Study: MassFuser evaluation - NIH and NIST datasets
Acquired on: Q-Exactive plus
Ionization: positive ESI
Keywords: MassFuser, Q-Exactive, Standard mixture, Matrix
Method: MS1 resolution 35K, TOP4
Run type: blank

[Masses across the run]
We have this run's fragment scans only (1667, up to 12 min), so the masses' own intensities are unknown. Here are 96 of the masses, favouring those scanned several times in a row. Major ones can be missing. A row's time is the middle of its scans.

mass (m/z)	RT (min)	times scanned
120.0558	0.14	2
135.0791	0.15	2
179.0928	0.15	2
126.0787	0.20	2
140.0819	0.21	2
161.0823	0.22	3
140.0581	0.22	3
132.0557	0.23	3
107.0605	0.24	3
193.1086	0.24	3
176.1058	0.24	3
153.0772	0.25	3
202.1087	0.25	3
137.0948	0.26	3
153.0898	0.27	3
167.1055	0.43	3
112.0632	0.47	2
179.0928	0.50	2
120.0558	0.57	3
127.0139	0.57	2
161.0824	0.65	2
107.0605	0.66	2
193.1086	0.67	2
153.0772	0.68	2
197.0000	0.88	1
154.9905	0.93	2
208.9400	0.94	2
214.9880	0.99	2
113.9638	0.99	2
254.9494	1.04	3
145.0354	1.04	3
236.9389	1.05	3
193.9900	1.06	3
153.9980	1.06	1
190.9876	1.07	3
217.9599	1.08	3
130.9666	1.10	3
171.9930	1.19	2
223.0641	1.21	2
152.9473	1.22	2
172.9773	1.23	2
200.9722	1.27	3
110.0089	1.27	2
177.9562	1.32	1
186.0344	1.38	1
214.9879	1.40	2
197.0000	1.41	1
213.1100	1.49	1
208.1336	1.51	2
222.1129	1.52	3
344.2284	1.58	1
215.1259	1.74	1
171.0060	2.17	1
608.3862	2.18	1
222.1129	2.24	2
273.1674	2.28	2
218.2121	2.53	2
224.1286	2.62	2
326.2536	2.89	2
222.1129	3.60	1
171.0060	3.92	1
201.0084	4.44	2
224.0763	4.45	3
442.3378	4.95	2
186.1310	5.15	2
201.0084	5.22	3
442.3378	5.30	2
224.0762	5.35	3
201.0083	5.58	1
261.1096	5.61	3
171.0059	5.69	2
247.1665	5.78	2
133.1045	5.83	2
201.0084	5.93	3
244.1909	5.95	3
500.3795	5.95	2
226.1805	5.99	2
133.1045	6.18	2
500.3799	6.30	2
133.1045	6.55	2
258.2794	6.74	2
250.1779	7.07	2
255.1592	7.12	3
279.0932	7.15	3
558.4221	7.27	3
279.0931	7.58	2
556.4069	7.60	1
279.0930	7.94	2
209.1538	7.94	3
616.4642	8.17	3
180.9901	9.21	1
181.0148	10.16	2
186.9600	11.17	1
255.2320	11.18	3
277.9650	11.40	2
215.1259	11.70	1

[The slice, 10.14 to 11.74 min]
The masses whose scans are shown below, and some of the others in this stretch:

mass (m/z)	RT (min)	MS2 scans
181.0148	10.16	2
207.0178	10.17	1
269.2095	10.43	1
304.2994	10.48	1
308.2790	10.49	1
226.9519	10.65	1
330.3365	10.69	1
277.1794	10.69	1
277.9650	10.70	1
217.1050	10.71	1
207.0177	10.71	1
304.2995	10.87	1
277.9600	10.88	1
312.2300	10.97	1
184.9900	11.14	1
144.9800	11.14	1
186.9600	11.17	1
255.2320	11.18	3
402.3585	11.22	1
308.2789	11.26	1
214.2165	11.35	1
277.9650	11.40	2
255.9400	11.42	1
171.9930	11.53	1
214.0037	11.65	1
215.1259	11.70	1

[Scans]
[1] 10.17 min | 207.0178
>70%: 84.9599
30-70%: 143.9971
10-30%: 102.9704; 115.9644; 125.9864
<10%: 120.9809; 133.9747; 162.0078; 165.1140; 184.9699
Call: Likely inorganic or metal-containing ion. Confidence 0.80.

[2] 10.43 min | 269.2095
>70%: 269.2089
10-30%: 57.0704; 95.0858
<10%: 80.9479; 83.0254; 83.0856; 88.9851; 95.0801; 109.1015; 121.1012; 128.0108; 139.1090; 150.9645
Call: Unassigned.

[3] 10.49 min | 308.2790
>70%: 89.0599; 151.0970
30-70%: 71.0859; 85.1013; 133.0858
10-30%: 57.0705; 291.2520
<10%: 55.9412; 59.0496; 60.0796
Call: Tentatively 2-[2-(2-decoxyethoxy)ethoxy]ethanol, CCCCCCCCCCOCCOCCOCCO or a related isomer (C16H34O4, [M+NH4]+). Confidence 0.52.
Possible structures for C16H34O4 [M+NH4]+ (probability):
  2-[2-(2-decoxyethoxy)ethoxy]ethanol, CCCCCCCCCCOCCOCCOCCO 0.30
  2-[2-[2-(8-methylnonoxy)ethoxy]ethoxy]ethanol, CC(C)CCCCCCCOCCOCCOCCO 0.14
  2-[2-[2-(3-methylnonoxy)ethoxy]ethoxy]ethanol, CCCCCCC(C)CCOCCOCCOCCO 0.06
  2-[2-[2-(7-methylnonoxy)ethoxy]ethoxy]ethanol, CCC(C)CCCCCCOCCOCCOCCO 0.04
  none of these 0.46
Assigned peaks:
  57.0705 = C4H9+
  59.0496 = C3H7O+
  71.0859 = C5H11+
  85.1013 = C6H13+
  151.0970 = C6H15O4+
  291.2520 = C16H35O4+

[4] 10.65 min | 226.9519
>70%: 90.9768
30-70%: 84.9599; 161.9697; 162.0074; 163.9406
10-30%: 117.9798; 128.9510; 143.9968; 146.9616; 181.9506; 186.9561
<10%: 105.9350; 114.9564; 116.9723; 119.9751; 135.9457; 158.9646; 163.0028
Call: Likely salt cluster ion. Confidence 0.80.

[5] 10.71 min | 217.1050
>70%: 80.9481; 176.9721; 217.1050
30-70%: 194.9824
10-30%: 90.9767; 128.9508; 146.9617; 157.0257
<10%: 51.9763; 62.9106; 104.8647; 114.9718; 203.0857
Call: Likely inorganic or metal-containing ion. Confidence 0.80.

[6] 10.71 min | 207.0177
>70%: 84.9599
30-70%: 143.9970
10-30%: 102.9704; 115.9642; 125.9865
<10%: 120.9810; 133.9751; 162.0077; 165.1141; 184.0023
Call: Likely inorganic or metal-containing ion. Confidence 0.80.

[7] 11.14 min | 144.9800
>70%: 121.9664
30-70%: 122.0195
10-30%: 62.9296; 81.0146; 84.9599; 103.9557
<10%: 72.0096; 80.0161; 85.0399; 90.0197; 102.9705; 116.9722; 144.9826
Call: Neutral losses: C2H4O2 to 84.9599.

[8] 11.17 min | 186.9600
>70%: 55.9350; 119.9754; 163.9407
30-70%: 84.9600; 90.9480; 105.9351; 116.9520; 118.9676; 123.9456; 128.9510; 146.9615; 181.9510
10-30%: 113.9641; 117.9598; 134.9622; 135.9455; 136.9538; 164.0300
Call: Likely inorganic or metal-containing ion. Confidence 0.80.

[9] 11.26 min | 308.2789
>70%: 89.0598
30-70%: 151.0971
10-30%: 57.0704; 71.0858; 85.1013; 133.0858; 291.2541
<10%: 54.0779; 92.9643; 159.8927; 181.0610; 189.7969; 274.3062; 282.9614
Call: Tentatively 2-[2-(2-decoxyethoxy)ethoxy]ethanol, CCCCCCCCCCOCCOCCOCCO or a related isomer (C16H34O4, [M+NH4]+). Confidence 0.52. Class: Organooxygen compounds.
Possible structures for C16H34O4 [M+NH4]+ (probability):
  2-[2-(2-decoxyethoxy)ethoxy]ethanol, CCCCCCCCCCOCCOCCOCCO 0.30
  2-[2-[2-(8-methylnonoxy)ethoxy]ethoxy]ethanol, CC(C)CCCCCCCOCCOCCOCCO 0.14
  2-[2-[2-(3-methylnonoxy)ethoxy]ethoxy]ethanol, CCCCCCC(C)CCOCCOCCOCCO 0.06
  2-[2-[2-(7-methylnonoxy)ethoxy]ethoxy]ethanol, CCC(C)CCCCCCOCCOCCOCCO 0.04
  none of these 0.46
Assigned peaks:
  57.0704 = C4H9+
  71.0858 = C5H11+
  85.1013 = C6H13+
  151.0971 = C6H15O4+
  291.2541 = C16H35O4+

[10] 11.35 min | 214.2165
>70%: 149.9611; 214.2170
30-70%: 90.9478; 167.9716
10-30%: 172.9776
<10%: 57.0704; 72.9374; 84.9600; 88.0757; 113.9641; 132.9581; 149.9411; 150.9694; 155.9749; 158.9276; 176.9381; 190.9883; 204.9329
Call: Best ion formula, uncertain: C13H28NO+. This spectrum alone may not be enough to confirm it.

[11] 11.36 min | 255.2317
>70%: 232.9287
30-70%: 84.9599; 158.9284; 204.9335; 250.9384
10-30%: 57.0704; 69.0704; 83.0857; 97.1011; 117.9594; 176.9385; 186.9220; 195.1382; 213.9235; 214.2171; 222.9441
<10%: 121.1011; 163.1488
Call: Best ion formula, uncertain: C16H31O2+. This spectrum alone may not be enough to confirm it. Some main peaks are unassigned, so the spectrum may be mixed.

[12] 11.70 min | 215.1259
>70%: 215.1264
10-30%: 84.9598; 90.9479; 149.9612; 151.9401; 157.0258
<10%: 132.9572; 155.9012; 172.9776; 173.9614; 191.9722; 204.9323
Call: Likely inorganic or metal-containing ion. Confidence 0.80.

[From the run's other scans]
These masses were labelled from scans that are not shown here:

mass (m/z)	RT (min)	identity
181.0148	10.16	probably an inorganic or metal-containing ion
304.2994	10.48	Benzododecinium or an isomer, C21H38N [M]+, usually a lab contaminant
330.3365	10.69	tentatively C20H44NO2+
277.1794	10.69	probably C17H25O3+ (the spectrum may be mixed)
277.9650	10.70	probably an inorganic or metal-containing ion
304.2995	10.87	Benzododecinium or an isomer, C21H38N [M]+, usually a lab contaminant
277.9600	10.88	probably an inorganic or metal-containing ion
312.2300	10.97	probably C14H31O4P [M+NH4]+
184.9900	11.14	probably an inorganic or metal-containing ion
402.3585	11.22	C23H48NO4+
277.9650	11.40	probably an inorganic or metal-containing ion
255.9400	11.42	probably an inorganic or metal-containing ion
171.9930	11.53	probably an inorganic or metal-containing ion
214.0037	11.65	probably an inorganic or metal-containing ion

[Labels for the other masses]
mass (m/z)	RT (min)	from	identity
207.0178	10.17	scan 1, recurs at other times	probably an inorganic or metal-containing ion (perhaps background, or a peak's tail)
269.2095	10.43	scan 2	unknown
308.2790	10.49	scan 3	tentatively 2-[2-(2-decoxyethoxy)ethoxy]ethanol or an isomer, C16H34O4 [M+NH4]+, usually a lab contaminant
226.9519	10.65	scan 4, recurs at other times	probably a salt cluster ion (perhaps background, or a peak's tail)
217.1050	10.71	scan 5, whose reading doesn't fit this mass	unknown
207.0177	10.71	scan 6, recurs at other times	probably an inorganic or metal-containing ion (perhaps background, or a peak's tail)
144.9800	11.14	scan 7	unknown
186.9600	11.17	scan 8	probably an inorganic or metal-containing ion
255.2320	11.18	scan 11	tentatively C16H31O2+ (the spectrum may be mixed)
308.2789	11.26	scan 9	tentatively 2-[2-(2-decoxyethoxy)ethoxy]ethanol or an isomer, C16H34O4 [M+NH4]+, usually a lab contaminant
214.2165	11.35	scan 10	tentatively C13H28NO+
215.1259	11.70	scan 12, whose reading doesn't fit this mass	unknown